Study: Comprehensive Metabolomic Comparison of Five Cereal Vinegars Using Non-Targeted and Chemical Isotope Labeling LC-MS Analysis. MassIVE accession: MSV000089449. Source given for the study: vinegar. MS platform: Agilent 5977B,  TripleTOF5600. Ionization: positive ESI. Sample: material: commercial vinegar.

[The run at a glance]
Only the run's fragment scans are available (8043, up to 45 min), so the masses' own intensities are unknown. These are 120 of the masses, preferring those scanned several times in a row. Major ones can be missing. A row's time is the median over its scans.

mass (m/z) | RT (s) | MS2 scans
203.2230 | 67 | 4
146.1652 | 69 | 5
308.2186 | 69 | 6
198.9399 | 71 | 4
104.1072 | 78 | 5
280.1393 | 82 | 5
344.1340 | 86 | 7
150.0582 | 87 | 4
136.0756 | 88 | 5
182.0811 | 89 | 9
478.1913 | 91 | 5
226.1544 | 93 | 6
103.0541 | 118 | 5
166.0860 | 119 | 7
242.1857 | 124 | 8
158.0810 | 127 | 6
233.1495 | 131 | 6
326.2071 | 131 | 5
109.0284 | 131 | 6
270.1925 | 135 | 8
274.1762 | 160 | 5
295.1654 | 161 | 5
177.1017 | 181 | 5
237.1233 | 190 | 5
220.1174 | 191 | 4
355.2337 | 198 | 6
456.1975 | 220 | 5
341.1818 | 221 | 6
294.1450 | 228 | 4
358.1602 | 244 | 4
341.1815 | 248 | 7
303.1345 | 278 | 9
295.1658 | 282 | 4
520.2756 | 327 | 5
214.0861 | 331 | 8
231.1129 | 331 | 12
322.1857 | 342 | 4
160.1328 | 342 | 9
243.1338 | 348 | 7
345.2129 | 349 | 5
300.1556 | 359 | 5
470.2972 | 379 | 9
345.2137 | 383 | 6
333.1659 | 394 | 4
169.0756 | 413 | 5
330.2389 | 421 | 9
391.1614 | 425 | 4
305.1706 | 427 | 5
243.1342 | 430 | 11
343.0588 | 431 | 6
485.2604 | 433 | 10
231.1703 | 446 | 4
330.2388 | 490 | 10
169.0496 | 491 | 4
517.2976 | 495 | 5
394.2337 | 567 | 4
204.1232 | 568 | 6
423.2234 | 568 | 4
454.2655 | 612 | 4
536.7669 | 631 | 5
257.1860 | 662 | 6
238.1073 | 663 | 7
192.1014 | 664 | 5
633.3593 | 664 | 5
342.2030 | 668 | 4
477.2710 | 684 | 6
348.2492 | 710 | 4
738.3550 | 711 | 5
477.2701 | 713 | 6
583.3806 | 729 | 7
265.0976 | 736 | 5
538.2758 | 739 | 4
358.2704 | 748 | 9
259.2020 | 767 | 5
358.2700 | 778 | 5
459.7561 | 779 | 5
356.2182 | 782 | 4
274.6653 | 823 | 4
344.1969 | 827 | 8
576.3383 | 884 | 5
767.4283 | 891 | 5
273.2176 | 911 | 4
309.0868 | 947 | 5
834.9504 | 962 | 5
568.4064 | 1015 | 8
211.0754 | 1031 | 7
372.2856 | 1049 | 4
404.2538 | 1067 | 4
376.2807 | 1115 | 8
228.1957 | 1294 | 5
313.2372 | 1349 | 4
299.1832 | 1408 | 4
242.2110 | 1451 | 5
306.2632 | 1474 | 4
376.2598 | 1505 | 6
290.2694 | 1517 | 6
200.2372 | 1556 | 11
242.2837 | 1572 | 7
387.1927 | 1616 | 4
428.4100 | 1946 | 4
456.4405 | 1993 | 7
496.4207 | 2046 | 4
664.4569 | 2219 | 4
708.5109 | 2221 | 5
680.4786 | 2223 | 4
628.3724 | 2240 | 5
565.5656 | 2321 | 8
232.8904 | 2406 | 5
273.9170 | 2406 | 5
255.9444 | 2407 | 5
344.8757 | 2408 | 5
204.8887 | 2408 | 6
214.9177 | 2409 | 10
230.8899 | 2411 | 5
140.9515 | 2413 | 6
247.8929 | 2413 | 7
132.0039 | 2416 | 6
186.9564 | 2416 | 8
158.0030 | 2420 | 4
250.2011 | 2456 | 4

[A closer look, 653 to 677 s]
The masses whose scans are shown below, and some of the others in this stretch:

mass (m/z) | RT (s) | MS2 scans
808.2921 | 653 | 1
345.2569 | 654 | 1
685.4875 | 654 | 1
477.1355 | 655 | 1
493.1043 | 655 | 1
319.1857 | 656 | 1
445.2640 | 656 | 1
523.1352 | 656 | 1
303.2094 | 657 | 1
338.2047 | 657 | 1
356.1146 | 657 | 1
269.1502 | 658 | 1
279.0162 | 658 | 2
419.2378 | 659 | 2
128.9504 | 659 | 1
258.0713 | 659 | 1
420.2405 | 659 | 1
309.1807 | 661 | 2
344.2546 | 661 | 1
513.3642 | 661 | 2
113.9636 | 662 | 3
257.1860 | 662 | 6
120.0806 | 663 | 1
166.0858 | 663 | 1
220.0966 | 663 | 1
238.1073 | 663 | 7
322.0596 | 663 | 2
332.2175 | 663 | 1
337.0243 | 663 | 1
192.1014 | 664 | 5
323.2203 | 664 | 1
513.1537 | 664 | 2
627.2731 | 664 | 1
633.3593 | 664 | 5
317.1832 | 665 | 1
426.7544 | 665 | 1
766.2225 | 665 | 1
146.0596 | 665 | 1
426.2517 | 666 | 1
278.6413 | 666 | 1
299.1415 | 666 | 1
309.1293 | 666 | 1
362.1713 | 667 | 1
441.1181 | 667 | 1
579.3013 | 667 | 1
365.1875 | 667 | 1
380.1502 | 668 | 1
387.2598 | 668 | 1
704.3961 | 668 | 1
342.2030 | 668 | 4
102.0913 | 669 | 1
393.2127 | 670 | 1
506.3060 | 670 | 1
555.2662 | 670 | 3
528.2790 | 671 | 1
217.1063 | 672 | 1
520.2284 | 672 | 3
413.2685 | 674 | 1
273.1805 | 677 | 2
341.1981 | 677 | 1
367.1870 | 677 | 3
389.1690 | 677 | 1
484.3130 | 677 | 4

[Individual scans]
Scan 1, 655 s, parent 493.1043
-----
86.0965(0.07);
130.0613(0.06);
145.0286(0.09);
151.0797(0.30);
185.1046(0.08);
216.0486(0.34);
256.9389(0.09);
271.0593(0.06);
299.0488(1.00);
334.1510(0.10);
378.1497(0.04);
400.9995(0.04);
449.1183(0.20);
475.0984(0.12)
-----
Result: Fragments with one fitting formula: 86.0965 C5H12N+. Formula candidates: C17H25N4O9S2+ 0.09. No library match.

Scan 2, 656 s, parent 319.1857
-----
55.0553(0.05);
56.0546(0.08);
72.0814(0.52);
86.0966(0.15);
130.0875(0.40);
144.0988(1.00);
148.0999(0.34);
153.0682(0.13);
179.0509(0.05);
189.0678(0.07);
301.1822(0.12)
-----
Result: Fragments with one fitting formula: 86.0966 C5H12N+, 72.0814 C4H10N+. No confident formula. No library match.

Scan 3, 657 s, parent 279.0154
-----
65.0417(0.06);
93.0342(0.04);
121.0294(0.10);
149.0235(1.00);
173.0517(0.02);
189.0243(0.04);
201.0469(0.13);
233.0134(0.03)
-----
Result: Formula candidates: C8H8N4NaO4S+ 0.11. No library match.

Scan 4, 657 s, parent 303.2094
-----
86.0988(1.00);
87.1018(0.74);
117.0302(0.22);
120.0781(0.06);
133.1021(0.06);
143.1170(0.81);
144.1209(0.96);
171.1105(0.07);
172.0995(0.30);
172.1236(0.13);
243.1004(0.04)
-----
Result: Ion formula probably C14H28N3O4+. The selected precursor is its M+1 isotope peak.

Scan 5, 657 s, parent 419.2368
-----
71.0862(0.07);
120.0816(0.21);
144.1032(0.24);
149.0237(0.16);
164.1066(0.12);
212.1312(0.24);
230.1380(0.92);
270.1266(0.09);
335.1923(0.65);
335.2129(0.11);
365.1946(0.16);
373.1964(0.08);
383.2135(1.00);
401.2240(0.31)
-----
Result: Ion formula probably C19H35N2O8+. A better scan would help confirm this.

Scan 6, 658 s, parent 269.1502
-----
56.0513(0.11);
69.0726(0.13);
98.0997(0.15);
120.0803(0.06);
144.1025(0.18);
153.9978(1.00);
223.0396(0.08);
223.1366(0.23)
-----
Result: Composition C13H21N2O4+; not identified further. A better scan would help confirm this. Much of the strong signal is not assigned to this ion.

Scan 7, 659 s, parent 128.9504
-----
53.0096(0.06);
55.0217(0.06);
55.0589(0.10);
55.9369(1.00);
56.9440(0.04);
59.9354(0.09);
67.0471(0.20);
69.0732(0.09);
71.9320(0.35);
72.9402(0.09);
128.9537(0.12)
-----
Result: Likely inorganic or metal-containing ion. Confidence 0.80.

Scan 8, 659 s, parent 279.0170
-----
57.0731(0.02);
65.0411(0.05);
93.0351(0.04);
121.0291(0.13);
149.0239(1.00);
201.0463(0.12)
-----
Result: Formula candidates: C9H11O8S+ 0.17. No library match.

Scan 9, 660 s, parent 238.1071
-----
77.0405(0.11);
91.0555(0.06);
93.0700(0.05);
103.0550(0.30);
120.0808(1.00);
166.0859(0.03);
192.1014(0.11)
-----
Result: Putatively N-lactoyl-phenylalanine (C12H15NO4, [M+H]+): CC(O)C(=O)NC(Cc1ccccc1)C(=O)O.
Assigned peaks: 93.0700 C7H9+ (loss of C5H7NO4); 103.0550 C8H7+ (loss of C4H9NO4); 120.0808 C8H10N+ phenylalanine immonium; 166.0859 C9H12NO2+ (loss of C3H4O2); 192.1014 C11H14NO2+ (loss of CH2O2)

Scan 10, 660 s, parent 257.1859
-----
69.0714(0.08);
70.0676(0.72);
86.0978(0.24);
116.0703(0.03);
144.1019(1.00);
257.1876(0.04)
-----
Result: Likely formula C13H24N2O3 ([M+H]+, ion C13H25N2O3+). Confidence 0.99. Likely class: Carboxylic acids and derivatives.
Assigned peaks: 144.1019 C7H14NO2+ (loss of C6H11NO); 257.1876 C13H25N2O3+ (precursor)
Structure candidates for C13H24N2O3 [M+H]+, most likely first: CCOC(=O)C1CCCN1C(=O)C(N)C(C)CC, p=0.45; other, p=0.55

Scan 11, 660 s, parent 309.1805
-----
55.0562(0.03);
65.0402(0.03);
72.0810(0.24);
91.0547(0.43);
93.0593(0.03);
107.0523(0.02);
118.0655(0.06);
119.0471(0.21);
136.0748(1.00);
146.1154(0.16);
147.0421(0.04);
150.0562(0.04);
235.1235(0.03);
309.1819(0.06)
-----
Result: Composition C16H25N2O4+; not identified further. A better scan would help confirm this.

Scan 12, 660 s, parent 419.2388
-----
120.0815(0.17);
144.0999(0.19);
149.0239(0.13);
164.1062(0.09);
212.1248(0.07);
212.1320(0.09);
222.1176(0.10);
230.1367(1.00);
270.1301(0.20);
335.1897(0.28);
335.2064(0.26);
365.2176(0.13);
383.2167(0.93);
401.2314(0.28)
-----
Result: Ion formula probably C19H35N2O8+. A better scan would help confirm this.

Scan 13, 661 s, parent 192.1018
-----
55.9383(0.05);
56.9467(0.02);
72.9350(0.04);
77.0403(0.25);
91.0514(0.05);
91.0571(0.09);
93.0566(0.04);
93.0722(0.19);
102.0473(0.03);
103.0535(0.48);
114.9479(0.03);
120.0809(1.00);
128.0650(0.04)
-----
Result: Composition C11H14NO2+; not identified further. A better scan would help confirm this. Confidence 0.93.
Assigned peaks: 103.0535 C8H7+ (loss of C3H7NO2); 120.0809 C8H10N+ (loss of C3H4O2)

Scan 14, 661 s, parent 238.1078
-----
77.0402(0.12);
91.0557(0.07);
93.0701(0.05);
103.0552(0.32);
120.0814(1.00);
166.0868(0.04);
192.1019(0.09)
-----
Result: [M+H]+ of N-lactoyl-phenylalanine (C12H15NO4); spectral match. CC(O)C(=O)NC(Cc1ccccc1)C(=O)O.
Assigned peaks: 93.0701 C7H9+ (loss of C5H7NO4); 103.0552 C8H7+ (loss of C4H9NO4); 120.0814 C8H10N+ phenylalanine immonium; 166.0868 C9H12NO2+ (loss of C3H4O2); 192.1019 C11H14NO2+ (loss of CH2O2)

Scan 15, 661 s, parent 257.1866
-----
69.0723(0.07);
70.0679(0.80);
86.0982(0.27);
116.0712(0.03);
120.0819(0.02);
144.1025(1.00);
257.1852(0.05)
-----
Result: Likely formula C13H24N2O3 ([M+H]+, ion C13H25N2O3+). Much of the strong signal is not assigned to this ion.

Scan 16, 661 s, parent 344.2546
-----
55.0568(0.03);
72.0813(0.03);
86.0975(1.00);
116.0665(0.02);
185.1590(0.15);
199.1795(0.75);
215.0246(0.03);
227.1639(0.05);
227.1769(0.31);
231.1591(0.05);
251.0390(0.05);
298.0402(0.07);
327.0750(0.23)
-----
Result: Likely formula C17H33N3O4 ([M+H]+, ion C17H34N3O4+). A better scan would help confirm this. Confidence 0.78.
Assigned peaks: 86.0975 C5H12N+; 227.1639 C13H23O3+ (loss of C4H11N3O); 227.1769 C12H23N2O2+ (loss of C5H11NO2); 231.1591 C12H23O4+ (loss of C5H11N3)

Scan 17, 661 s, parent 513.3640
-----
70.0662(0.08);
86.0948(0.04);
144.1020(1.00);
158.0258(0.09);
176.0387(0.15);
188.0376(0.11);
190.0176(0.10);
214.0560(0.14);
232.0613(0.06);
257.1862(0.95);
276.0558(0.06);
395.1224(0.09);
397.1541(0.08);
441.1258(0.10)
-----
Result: Appears at about the same time as scan 10, and the two masses fit one molecule, C13H24N2O3, as [M+H]+ there and [2M+H]+ here. Tentatively CCOC(=O)C1CCCN1C(=O)C(N)C(C)CC or a related isomer (C13H24N2O3, [2M+H]+). Confidence 0.50. Likely class: Carboxylic acids and derivatives. This ion alone may not settle the call.
Assigned peaks: 70.0662 C4H8N+; 144.1020 C7H14NO2+; 232.0613 C12H10NO4+; 257.1862 C13H25N2O3+

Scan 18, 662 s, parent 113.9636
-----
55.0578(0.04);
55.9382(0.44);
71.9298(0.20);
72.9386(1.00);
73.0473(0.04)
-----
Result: Likely inorganic or metal-containing ion. Confidence 0.80.

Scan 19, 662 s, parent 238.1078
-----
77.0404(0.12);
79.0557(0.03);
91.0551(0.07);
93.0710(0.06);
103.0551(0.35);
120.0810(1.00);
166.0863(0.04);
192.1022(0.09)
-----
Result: Putatively N-lactoyl-phenylalanine (C12H15NO4, [M+H]+): CC(O)C(=O)NC(Cc1ccccc1)C(=O)O. Compound class: Organic acids and derivatives > Carboxylic acids and derivatives.
Assigned peaks: 91.0551 C7H7+ benzyl/tropylium; 93.0710 C7H9+ (loss of C5H7NO4); 103.0551 C8H7+ (loss of C4H9NO4); 120.0810 C8H10N+ phenylalanine immonium; 166.0863 C9H12NO2+ (loss of C3H4O2); 192.1022 C11H14NO2+ (loss of CH2O2)

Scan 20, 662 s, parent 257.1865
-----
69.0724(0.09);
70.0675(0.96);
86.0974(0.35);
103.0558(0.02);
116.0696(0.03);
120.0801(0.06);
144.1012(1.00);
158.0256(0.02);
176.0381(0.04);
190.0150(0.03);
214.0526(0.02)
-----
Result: Elutes with scan 17, and the two masses fit one molecule, C13H24N2O3, as [2M+H]+ there and [M+H]+ here. From this scan alone: Fragments with one fitting formula: 86.0974 C5H12N+. Possible markers: 86.0974 (leucine or isoleucine immonium). No confident formula. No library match.

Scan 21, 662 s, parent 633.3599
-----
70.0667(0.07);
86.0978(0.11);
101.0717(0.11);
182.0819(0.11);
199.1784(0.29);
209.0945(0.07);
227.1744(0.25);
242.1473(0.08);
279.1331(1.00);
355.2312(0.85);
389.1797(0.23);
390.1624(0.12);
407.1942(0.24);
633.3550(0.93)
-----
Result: Fragments with one fitting formula: 101.0717 C4H9N2O+. No confident formula. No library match.

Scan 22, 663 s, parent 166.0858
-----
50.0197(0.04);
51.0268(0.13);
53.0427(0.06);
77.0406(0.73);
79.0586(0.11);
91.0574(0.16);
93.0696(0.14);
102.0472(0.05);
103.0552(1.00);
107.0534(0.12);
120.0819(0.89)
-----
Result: Composition C9H12NO2+; not identified further. A better scan would help confirm this. Confidence 0.90.
Assigned peaks: 93.0696 C7H9+ (loss of C2H3NO2); 103.0552 C8H7+ (loss of CH5NO2); 120.0819 C8H10N+ (loss of CH2O2)

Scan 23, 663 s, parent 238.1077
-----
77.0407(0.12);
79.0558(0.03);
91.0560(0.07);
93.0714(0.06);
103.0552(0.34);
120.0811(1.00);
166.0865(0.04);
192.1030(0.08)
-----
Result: [M+H]+ of N-lactoyl-phenylalanine (C12H15NO4); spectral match. CC(O)C(=O)NC(Cc1ccccc1)C(=O)O.
Assigned peaks: 103.0552 C8H7+ (loss of C4H9NO4); 120.0811 C8H10N+ phenylalanine immonium; 166.0865 C9H12NO2+ (loss of C3H4O2); 192.1030 C11H14NO2+ (loss of CH2O2)

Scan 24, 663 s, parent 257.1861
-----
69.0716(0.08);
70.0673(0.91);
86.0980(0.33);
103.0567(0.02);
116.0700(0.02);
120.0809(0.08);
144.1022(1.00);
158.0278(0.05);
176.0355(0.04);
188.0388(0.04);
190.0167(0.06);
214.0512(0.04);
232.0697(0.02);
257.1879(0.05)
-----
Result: Appears at about the same time as scan 17, and together they fit one molecule, C13H24N2O3, as [2M+H]+ there and [M+H]+ here. From this scan alone: Fragments with one fitting formula: 144.1022 C7H14NO2+. No confident formula. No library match.

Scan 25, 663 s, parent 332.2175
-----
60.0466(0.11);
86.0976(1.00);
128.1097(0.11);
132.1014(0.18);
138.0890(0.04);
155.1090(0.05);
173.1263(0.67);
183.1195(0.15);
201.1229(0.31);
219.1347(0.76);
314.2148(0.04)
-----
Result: Ion formula probably C15H30N3O5+. This spectrum alone may not be enough to confirm it.

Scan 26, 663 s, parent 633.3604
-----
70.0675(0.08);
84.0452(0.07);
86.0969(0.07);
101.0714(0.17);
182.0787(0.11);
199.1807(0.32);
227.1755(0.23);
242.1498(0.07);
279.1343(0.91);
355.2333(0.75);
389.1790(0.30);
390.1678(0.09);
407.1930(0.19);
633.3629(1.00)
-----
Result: Likely formula C31H48N6O8 ([M+H]+, ion C31H49N6O8+). Confidence 1.00.
Assigned peaks: 84.0452 C4H6NO+; 86.0969 C5H12N+; 101.0714 C4H9N2O+; 199.1807 C11H23N2O+; 227.1755 C12H23N2O2+; 242.1498 C11H20N3O3+; 389.1790 C14H25N6O7+; 390.1678 C19H24N3O6+; 407.1930 C19H27N4O6+; 633.3629 C31H49N6O8+ (precursor)

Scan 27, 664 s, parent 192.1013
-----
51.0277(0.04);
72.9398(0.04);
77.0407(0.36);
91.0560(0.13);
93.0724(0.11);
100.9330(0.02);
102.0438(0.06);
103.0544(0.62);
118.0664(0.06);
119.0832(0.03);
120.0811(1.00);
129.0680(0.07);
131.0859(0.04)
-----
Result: Composition C11H14NO2+; not identified further. A better scan would help confirm this. Confidence 0.93.
Assigned peaks: 103.0544 C8H7+ (loss of C3H7NO2); 120.0811 C8H10N+ (loss of C3H4O2); 131.0859 C10H11+ (loss of CH3NO2)

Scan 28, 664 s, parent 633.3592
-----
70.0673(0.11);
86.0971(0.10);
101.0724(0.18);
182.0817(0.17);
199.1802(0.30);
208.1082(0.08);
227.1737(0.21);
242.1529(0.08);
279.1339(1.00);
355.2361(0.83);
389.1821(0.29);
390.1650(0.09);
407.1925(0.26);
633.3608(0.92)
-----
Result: Likely formula C31H48N6O8 ([M+H]+, ion C31H49N6O8+). Confidence 1.00.
Assigned peaks: 86.0971 C5H12N+; 182.0817 C9H12NO3+; 199.1802 C11H23N2O+; 208.1082 C10H14N3O2+; 279.1339 C14H19N2O4+; 389.1821 C19H25N4O5+; 407.1925 C19H27N4O6+; 633.3608 C31H49N6O8+ (precursor)

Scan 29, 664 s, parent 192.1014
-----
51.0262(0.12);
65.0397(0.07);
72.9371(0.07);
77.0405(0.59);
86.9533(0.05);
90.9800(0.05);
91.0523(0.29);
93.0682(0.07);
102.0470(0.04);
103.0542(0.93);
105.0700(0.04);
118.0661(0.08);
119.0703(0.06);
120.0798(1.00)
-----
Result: Composition C11H14NO2+; not identified further. A better scan would help confirm this.

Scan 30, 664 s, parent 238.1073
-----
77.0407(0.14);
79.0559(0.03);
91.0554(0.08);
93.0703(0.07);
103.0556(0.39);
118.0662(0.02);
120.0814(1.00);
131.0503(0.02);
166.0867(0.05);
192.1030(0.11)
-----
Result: Likely formula C12H15NO4 ([M+H]+, ion C12H16NO4+). Confidence 0.92. Likely class: Carboxylic acids and derivatives. A better scan would help confirm this.
Assigned peaks: 93.0703 C7H9+ (loss of C5H7NO4); 120.0814 C8H10N+ (loss of C4H6O4); 166.0867 C9H12NO2+ (loss of C3H4O2); 192.1030 C11H14NO2+ (loss of CH2O2)
Structure candidates for C12H15NO4 [M+H]+, most likely first: N-lactoyl-phenylalanine, CC(O)C(=O)NC(Cc1ccccc1)C(=O)O, p=0.06; 2-[(2S)-2-amino-3-phenylpropanoyl]oxypropanoic acid, CC(OC(=O)C(N)Cc1ccccc1)C(=O)O, p=0.04; other, p=0.90

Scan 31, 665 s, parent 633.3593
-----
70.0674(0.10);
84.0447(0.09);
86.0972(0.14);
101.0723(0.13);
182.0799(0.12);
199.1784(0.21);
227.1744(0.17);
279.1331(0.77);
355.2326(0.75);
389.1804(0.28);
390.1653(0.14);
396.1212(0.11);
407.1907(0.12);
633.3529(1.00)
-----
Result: Fragments with one fitting formula: 86.0972 C5H12N+, 84.0447 C4H6NO+. Possible markers: 86.0972 (leucine or isoleucine immonium). No confident formula. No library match.

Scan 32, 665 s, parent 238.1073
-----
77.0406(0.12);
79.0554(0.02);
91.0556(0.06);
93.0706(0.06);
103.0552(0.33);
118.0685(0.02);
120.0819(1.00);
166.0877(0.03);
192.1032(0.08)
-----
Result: [M+H]+ of N-lactoyl-phenylalanine (C12H15NO4); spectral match. CC(O)C(=O)NC(Cc1ccccc1)C(=O)O. Belongs to Organic acids and derivatives > Carboxylic acids and derivatives.
Assigned peaks: 93.0706 C7H9+ (loss of C5H7NO4); 103.0552 C8H7+ (loss of C4H9NO4); 120.0819 C8H10N+ phenylalanine immonium; 192.1032 C11H14NO2+ (loss of CH2O2)

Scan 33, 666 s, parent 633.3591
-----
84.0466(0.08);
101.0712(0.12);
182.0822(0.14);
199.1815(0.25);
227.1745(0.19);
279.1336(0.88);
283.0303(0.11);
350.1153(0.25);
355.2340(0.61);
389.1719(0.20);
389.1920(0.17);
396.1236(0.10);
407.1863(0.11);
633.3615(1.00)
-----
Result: Likely formula C31H48N6O8 ([M+H]+, ion C31H49N6O8+). Confidence 0.94.
Assigned peaks: 101.0712 C4H9N2O+; 182.0822 C9H12NO3+; 199.1815 C11H23N2O+; 279.1336 C14H19N2O4+; 283.0303 C9H7N4O7+; 389.1719 C20H25N2O6+; 633.3615 C31H49N6O8+ (precursor)

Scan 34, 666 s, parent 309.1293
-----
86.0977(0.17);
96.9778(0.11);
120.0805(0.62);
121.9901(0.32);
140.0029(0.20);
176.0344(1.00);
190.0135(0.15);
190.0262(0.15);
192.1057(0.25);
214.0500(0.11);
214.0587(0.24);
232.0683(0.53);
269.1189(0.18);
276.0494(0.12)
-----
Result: No confident formula. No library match.

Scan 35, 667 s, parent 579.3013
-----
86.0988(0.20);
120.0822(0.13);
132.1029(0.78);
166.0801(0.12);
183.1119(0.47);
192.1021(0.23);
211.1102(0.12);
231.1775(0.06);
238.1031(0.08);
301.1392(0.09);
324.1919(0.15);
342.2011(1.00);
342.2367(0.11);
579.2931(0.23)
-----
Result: Likely formula C28H42N4O9 ([M+H]+, ion C28H43N4O9+). Confidence 0.72.
Assigned peaks: 132.1029 C6H14NO2+; 192.1021 C11H14NO2+; 211.1102 C13H13N3+•; 238.1031 C7H16N3O6+; 301.1392 C13H21N2O6+; 324.1919 C16H26N3O4+

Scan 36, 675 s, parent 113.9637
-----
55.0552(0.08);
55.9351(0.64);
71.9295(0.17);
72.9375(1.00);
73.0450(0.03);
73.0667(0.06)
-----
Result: Likely inorganic or metal-containing ion. Confidence 0.80.

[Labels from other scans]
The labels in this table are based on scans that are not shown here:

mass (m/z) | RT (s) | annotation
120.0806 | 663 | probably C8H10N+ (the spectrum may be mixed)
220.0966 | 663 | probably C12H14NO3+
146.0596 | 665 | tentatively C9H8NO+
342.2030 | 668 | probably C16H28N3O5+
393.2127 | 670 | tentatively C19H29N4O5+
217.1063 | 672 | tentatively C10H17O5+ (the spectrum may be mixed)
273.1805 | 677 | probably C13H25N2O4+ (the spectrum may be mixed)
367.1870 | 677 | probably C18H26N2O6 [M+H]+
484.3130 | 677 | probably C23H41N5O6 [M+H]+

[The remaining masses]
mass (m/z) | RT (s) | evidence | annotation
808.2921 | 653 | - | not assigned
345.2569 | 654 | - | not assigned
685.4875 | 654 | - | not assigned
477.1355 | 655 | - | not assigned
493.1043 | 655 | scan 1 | not assigned
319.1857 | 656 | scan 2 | not assigned
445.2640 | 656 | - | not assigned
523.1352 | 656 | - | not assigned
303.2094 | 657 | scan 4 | perhaps an isotope peak of C14H28N3O4+
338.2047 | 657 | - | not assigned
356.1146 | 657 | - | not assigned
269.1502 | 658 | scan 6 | probably C13H21N2O4+ (the spectrum may be mixed)
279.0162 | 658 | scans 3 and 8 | not assigned
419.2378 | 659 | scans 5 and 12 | tentatively C19H35N2O8+
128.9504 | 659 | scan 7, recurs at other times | probably an inorganic or metal-containing ion (perhaps background, or a peak's tail)
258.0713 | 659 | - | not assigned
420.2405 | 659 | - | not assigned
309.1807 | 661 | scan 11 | probably C16H25N2O4+
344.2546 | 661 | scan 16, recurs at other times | probably C17H33N3O4 [M+H]+ (perhaps background, or a peak's tail)
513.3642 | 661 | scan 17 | tentatively CCOC(=O)C1CCCN1C(=O)C(N)C(C)CC or an isomer, C13H24N2O3 [2M+H]+
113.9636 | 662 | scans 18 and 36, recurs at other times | probably an inorganic or metal-containing ion (perhaps background, or a peak's tail)
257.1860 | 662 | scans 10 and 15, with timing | probably [M+H]+ of the molecule that gives 513.3642 (tentatively CCOC(=O)C1CCCN1C(=O)C(N)C(C)CC or an isomer)
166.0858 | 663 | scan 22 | probably C9H12NO2+
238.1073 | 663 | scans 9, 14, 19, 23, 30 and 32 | putatively N-lactoyl-phenylalanine, C12H15NO4 [M+H]+
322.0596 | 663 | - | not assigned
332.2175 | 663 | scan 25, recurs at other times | tentatively C15H30N3O5+ (perhaps background, or a peak's tail)
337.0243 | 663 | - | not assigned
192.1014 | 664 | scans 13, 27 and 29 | probably C11H14NO2+
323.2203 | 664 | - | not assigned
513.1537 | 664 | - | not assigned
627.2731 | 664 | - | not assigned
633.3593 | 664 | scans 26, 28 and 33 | probably C31H48N6O8 [M+H]+
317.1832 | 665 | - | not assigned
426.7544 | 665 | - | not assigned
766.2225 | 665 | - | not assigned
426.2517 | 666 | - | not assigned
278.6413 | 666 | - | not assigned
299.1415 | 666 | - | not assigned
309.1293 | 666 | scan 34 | not assigned
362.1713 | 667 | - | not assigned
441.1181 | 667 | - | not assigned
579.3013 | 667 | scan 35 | probably C28H42N4O9 [M+H]+
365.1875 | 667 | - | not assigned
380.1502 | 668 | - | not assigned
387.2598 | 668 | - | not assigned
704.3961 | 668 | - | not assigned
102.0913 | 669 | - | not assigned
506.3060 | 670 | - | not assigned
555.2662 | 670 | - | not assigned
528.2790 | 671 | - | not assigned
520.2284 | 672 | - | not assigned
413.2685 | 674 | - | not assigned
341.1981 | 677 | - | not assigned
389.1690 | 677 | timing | probably [M+Na]+ of the molecule that gives 367.1870 (C18H26N2O6)

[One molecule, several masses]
- At 661 s, 2 masses probably come from one molecule, tentatively CCOC(=O)C1CCCN1C(=O)C(N)C(C)CC or an isomer (C13H24N2O3): 513.3642 [2M+H]+ and 257.1860 [M+H]+.
- At 677 s, 2 masses probably come from one molecule, C18H26N2O6: 367.1870 [M+H]+ and 389.1690 [M+Na]+.